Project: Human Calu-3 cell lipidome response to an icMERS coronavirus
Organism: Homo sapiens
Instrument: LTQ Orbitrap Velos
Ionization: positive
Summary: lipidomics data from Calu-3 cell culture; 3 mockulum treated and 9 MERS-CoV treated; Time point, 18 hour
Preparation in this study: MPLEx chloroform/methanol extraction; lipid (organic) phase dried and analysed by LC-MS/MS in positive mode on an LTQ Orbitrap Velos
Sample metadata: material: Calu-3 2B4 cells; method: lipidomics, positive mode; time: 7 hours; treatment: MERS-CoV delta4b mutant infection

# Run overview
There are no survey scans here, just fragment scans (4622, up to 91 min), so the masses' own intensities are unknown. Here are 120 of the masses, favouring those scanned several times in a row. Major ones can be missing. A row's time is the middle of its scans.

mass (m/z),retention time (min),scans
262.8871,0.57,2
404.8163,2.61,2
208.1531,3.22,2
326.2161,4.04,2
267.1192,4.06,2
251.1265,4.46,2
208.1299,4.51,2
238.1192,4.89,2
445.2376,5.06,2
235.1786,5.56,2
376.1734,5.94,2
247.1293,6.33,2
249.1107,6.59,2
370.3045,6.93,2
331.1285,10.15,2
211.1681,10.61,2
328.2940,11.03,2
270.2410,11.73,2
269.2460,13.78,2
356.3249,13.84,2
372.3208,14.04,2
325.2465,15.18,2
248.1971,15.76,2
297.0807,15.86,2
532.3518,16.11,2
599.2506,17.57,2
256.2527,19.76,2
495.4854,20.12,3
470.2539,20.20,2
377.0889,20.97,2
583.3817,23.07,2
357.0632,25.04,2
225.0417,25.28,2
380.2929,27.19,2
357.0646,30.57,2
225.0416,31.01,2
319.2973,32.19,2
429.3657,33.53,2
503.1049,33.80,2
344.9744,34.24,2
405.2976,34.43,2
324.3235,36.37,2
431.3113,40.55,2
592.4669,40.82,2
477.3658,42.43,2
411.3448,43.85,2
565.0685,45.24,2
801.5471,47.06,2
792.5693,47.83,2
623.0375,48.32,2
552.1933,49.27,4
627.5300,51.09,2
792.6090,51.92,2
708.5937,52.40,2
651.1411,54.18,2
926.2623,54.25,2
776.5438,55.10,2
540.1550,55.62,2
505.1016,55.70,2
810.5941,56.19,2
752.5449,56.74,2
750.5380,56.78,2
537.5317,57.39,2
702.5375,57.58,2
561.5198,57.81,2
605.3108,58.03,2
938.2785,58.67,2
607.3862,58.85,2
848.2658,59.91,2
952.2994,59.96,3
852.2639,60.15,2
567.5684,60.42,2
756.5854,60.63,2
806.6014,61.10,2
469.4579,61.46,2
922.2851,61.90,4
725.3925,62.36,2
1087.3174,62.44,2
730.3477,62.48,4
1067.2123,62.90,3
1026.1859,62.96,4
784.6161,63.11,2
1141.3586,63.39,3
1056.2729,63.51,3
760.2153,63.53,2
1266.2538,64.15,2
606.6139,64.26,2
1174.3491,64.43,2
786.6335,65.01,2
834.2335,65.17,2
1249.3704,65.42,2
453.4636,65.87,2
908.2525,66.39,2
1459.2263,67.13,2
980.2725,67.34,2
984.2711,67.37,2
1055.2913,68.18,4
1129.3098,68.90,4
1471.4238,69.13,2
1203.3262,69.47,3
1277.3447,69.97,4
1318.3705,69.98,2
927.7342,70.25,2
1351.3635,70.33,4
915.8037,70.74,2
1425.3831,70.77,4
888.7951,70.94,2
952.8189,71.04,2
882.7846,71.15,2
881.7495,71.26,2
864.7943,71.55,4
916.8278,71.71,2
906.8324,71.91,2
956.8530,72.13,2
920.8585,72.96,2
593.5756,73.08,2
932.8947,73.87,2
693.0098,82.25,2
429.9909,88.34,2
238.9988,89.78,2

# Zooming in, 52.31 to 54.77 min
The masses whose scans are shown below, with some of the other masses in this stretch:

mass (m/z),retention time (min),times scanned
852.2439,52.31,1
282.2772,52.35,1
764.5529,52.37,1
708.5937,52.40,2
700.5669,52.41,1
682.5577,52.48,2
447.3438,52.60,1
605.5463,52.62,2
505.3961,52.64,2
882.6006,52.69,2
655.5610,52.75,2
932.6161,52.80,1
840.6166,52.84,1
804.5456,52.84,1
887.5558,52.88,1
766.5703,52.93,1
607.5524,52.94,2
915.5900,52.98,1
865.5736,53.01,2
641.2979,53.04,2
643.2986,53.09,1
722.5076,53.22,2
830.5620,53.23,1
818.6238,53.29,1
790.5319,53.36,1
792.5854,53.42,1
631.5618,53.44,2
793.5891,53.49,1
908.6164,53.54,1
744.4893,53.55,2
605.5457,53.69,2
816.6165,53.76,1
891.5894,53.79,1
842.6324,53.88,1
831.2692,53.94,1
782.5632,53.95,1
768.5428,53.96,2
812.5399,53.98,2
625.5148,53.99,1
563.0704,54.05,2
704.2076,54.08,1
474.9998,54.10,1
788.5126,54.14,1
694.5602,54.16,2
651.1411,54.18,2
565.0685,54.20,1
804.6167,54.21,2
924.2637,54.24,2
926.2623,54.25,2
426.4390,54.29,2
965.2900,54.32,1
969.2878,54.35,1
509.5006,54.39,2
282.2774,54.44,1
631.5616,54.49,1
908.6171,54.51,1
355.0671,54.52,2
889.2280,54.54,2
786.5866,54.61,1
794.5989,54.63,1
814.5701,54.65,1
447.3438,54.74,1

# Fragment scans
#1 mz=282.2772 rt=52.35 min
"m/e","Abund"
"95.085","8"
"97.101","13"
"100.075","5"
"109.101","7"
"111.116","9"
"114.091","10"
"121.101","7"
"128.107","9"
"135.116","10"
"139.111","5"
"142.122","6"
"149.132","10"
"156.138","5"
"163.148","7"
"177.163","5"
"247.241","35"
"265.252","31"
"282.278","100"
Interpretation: A weak lead: FA 18:1 amide, C18H35NO, [M+H]+.
Peak assignments: 95.085 C7H11+ (loss of C11H25NO) | 97.101 C7H13+ (loss of C11H23NO) | 100.075 C5H10NO+ (loss of C13H26) | 109.101 C8H13+ (loss of C10H23NO) | 111.116 C8H15+ (loss of C10H21NO) | 114.091 C6H12NO+ (loss of C12H24) | 121.101 C9H13+ | 128.107 C7H14NO+ (loss of C11H22) | 135.116 C10H15+ | 139.111 C9H15O+ (loss of C9H21N) | 142.122 C8H16NO+ (loss of C10H20) | 149.132 C11H17+ | 156.138 C9H18NO+ (loss of C9H18) | 247.241 C18H31+ (loss of H2O + NH3) | 265.252 C18H33O+ (loss of NH3) | 282.278 C18H36NO+ precursor

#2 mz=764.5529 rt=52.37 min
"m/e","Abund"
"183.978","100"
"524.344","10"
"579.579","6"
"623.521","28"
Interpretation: Ion formula probably C44H79NO7P+. This scan alone may not settle the call.

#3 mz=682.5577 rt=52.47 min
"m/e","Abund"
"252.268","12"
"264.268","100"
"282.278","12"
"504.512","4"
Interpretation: Likely the lipid HexCer 34:1;O2 (C40H77NO8, [M+H-H2O]+).
Peak assignments: 252.268 C17H34N+ | 264.268 C18H34N+ | 282.278 C18H36NO+ | 504.512 C34H66NO+ (loss of C6H10O6)

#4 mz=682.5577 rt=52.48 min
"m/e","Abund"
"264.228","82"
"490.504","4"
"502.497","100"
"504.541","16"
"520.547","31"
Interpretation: A weak lead: HexCer 34:1;O2, C40H77NO8, [M+H-H2O]+.

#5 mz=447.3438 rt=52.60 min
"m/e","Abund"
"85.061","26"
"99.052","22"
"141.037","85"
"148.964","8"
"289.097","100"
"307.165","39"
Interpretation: Ion formula probably C28H47O4+. Some main peaks are unassigned, so the spectrum may be mixed.

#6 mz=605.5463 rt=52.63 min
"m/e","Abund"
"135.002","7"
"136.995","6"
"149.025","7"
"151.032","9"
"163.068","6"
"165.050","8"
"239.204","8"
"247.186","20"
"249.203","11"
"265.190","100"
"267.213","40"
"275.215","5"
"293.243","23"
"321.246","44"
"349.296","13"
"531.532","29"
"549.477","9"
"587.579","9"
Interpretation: The ion is C39H73O4+. This scan alone may not settle the call.

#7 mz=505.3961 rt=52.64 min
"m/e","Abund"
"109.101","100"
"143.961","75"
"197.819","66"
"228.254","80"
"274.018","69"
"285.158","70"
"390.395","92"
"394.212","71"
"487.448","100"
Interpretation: Ion formula probably C30H53N2O4+. This scan alone may not settle the call.

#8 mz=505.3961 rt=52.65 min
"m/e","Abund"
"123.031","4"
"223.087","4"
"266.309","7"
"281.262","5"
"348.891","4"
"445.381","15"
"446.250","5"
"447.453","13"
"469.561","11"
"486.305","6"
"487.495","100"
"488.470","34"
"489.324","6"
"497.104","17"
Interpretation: Ion formula probably C30H53N2O4+. This scan alone may not settle the call.

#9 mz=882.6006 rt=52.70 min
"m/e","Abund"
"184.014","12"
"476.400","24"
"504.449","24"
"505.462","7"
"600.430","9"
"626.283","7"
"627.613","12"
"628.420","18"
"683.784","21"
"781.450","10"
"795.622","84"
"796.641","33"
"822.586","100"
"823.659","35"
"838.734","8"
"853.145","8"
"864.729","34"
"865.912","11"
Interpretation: Ion formula probably C45H89NO13P+. This ion alone may not settle the call.

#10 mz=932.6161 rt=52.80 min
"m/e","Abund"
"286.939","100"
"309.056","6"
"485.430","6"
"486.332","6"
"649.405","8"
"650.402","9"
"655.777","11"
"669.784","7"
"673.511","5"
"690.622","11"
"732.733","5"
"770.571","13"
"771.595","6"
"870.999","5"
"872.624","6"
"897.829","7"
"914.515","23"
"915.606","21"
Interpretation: Ion formula probably C49H91NO13P+. This scan alone may not settle the call. Some main peaks are unassigned, so the spectrum may be mixed.

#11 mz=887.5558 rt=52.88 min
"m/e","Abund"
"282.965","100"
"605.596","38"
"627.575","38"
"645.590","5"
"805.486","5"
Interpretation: Ion formula probably C45H85NaO13P+. This scan alone may not settle the call.

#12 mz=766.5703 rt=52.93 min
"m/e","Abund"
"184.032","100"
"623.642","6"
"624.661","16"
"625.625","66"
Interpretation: Ion formula probably C44H81NO7P+.

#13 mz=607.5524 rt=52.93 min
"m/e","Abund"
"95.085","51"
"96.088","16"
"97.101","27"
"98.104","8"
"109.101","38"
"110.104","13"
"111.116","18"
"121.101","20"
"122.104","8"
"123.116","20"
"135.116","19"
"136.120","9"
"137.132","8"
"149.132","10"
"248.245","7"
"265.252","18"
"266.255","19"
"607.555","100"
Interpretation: Fragments with one fitting formula: 149.132 C11H17+, 137.132 C10H17+, 135.116 C10H15+, 123.116 C9H15+, 121.101 C9H13+, 111.116 C8H15+, 109.101 C8H13+, 97.101 C7H13+, 95.085 C7H11+. Tentative formulas, best first: C41H71N2O+ 0.34. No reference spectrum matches.

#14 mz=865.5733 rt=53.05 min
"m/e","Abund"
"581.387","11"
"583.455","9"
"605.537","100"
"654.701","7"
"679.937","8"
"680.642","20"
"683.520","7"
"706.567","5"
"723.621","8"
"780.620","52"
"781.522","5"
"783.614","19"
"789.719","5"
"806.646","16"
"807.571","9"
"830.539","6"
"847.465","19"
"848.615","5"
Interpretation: Ion formula probably C45H86O13P+. This ion alone may not settle the call.

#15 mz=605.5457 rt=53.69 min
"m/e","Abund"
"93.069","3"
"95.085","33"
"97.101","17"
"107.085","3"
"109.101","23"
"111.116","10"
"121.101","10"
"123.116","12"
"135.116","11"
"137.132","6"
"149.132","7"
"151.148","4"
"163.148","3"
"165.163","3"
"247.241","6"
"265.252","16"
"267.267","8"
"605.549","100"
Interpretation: The ion is C39H73O4+. Class: Glycerolipids.
Peak assignments: 93.069 C7H9+ | 95.085 C7H11+ | 97.101 C7H13+ | 107.085 C8H11+ | 109.101 C8H13+ | 111.116 C8H15+ | 121.101 C9H13+ | 123.116 C9H15+ | 135.116 C10H15+ | 137.132 C10H17+ | 149.132 C11H17+ | 151.148 C11H19+ | 163.148 C12H19+ | 165.163 C12H21+ | 247.241 C18H31+ | 265.252 C18H33O+ | 267.267 C18H35O+ | 605.549 C39H73O4+ precursor

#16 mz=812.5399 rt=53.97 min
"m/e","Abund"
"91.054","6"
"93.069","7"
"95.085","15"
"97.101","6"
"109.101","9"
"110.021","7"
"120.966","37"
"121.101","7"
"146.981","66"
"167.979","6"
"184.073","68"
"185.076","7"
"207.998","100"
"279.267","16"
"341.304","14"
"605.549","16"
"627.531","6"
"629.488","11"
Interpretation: [M+H]+ of PS 38:4, C44H78NO10P.
Peak assignments: 91.054 C7H7+ | 93.069 C7H9+ | 95.085 C7H11+ | 97.101 C7H13+ | 109.101 C8H13+ | 121.101 C9H13+ | 184.073 C5H15NO4P+ | 279.267 C19H35O+ | 341.304 C21H41O3+ | 605.549 C39H73O4+ | 627.531 C41H71O4+ (loss of C3H8NO6P) | 629.488 C36H70O6P+ (loss of C8H9NO4)

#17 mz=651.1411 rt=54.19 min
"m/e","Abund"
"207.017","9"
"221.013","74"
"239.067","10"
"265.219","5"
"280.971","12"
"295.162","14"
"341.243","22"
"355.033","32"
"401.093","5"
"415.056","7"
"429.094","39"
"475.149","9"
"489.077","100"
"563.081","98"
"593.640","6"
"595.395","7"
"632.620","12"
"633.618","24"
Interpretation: Reads as siloxane background ion. This scan alone may not settle the call.

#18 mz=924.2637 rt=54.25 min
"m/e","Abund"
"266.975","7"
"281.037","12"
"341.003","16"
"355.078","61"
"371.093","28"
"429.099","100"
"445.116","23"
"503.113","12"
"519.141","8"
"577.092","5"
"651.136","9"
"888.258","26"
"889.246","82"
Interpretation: Reads as siloxane background ion. This scan alone may not settle the call.

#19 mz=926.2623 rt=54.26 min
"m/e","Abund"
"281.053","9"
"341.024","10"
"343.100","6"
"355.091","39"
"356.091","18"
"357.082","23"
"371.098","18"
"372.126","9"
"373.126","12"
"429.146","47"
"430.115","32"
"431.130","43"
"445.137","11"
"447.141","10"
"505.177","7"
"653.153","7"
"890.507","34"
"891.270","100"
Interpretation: Reads as siloxane background ion. This scan alone may not settle the call.

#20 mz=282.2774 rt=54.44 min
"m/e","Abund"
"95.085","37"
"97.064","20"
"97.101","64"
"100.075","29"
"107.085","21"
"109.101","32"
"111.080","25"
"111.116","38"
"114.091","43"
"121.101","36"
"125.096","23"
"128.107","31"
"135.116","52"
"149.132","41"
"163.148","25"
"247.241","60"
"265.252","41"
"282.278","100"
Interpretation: [M+H]+ of FA 18:1 amide, C18H35NO; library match, given at the level the spectrum supports. Class: fatty acid amide.
Peak assignments: 95.085 C7H11+ (loss of C11H25NO) | 97.064 C6H9O+ (loss of C12H27N) | 97.101 C7H13+ (loss of C11H23NO) | 100.075 C5H10NO+ (loss of C13H26) | 107.085 C8H11+ | 109.101 C8H13+ (loss of C10H23NO) | 111.080 C7H11O+ (loss of C11H25N) | 111.116 C8H15+ (loss of C10H21NO) | 114.091 C6H12NO+ (loss of C12H24) | 121.101 C9H13+ | 125.096 C8H13O+ (loss of C10H23N) | 128.107 C7H14NO+ (loss of C11H22) | 135.116 C10H15+ | 149.132 C11H17+ | 247.241 C18H31+ (loss of H2O + NH3) | 265.252 C18H33O+ (loss of NH3) | 282.278 C18H36NO+ precursor

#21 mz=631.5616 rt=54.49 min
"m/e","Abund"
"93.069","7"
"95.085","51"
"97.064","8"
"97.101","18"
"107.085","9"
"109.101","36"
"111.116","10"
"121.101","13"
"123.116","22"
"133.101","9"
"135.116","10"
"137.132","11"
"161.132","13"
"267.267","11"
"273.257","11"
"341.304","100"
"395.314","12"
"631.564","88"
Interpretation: Likely formula C41H76O5 ([M+H-H2O]+, ion C41H75O4+). Class: Glycerolipids.
Peak assignments: 93.069 C7H9+ | 95.085 C7H11+ | 97.064 C6H9O+ | 97.101 C7H13+ | 107.085 C8H11+ | 109.101 C8H13+ | 111.116 C8H15+ | 121.101 C9H13+ | 123.116 C9H15+ | 133.101 C10H13+ | 135.116 C10H15+ | 137.132 C10H17+ | 161.132 C12H17+ | 267.267 C18H35O+ | 273.257 C20H33+ | 341.304 C21H41O3+ | 395.314 C24H43O4+ | 631.564 C41H75O4+ precursor

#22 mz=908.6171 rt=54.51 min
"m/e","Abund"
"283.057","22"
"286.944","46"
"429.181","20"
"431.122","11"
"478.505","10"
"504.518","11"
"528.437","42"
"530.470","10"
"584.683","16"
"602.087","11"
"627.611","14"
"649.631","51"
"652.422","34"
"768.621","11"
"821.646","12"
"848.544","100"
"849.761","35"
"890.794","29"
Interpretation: Ion formula probably C47H91NO13P+.

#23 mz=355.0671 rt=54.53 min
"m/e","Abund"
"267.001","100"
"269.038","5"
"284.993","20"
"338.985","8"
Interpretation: Reads as siloxane background ion. This scan alone may not settle the call.

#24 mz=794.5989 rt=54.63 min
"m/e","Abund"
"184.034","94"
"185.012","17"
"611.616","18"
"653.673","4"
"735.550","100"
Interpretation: Ion formula probably C46H85NO7P+. This scan alone may not settle the call.

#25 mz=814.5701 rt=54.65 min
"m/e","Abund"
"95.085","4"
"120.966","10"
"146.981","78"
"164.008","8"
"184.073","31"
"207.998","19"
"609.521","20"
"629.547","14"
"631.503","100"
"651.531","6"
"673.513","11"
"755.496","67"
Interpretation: Likely the lipid PC O-38:6 (C46H82NO7P, [M+Na]+).
Peak assignments: 95.085 C7H11+ | 146.981 C2H5NaO4P+ | 164.008 C2H8NNaO4P+ | 207.998 C3H8NNaO6P+ | 755.496 C43H73NaO7P+ (loss of C3H9N)

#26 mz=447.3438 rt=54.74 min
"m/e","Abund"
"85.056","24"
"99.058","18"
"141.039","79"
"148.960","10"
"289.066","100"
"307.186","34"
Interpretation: Ion formula probably C28H47O4+. Some main peaks are unassigned, so the spectrum may be mixed.

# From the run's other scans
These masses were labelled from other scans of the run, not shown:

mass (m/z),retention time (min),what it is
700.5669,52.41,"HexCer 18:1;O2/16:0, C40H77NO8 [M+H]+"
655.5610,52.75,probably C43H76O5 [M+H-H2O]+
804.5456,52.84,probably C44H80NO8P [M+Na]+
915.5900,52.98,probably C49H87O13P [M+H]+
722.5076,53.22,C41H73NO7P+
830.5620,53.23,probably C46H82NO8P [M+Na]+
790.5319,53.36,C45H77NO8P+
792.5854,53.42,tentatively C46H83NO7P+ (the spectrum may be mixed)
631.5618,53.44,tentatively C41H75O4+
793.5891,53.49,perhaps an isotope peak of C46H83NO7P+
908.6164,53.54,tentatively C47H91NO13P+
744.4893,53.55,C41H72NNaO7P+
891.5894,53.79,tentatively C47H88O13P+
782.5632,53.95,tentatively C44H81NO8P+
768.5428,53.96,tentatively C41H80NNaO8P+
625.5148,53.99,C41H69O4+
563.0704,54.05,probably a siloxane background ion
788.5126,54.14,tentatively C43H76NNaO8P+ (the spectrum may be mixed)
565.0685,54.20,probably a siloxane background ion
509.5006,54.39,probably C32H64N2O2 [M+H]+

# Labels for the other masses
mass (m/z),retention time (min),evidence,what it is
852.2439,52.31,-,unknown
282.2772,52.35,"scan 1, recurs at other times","tentatively FA 18:1 amide, C18H35NO [M+H]+, usually a lab contaminant (perhaps background, or a peak's tail)"
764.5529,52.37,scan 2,tentatively C44H79NO7P+
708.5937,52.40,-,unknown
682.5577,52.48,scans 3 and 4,"likely HexCer 34:1;O2, C40H77NO8 [M+H-H2O]+"
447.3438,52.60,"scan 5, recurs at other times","tentatively C28H47O4+ (the spectrum may be mixed) (perhaps background, or a peak's tail)"
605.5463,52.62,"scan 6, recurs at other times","probably C39H73O4+ (perhaps background, or a peak's tail)"
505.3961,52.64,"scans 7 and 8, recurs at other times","tentatively C30H53N2O4+ (perhaps background, or a peak's tail)"
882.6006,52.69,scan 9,tentatively C45H89NO13P+
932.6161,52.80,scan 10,tentatively C49H91NO13P+ (the spectrum may be mixed)
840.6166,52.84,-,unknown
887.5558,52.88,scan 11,tentatively C45H85NaO13P+
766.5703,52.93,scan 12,tentatively C44H81NO7P+
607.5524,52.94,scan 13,unknown
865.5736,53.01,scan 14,tentatively C45H86O13P+
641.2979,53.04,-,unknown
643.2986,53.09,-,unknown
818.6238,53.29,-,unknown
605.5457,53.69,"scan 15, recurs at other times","C39H73O4+ (perhaps background, or a peak's tail)"
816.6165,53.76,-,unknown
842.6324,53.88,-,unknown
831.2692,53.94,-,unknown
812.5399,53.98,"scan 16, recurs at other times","PS 38:4, C44H78NO10P [M+H]+ (perhaps background, or a peak's tail)"
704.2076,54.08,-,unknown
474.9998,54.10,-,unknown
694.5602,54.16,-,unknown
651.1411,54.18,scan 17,probably a siloxane background ion
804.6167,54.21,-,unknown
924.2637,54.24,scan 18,probably a siloxane background ion
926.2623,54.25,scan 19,probably a siloxane background ion
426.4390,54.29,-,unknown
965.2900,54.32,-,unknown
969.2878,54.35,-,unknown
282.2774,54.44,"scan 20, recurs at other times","putatively FA 18:1 amide, C18H35NO [M+H]+, usually a lab contaminant (perhaps background, or a peak's tail)"
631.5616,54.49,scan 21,probably C41H76O5 [M+H-H2O]+
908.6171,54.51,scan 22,tentatively C47H91NO13P+
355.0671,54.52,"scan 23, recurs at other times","probably a siloxane background ion (perhaps background, or a peak's tail)"
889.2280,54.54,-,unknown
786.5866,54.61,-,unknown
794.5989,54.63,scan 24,tentatively C46H85NO7P+
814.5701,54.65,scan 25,"likely PC O-38:6, C46H82NO7P [M+Na]+"
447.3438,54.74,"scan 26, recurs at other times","tentatively C28H47O4+ (the spectrum may be mixed) (perhaps background, or a peak's tail)"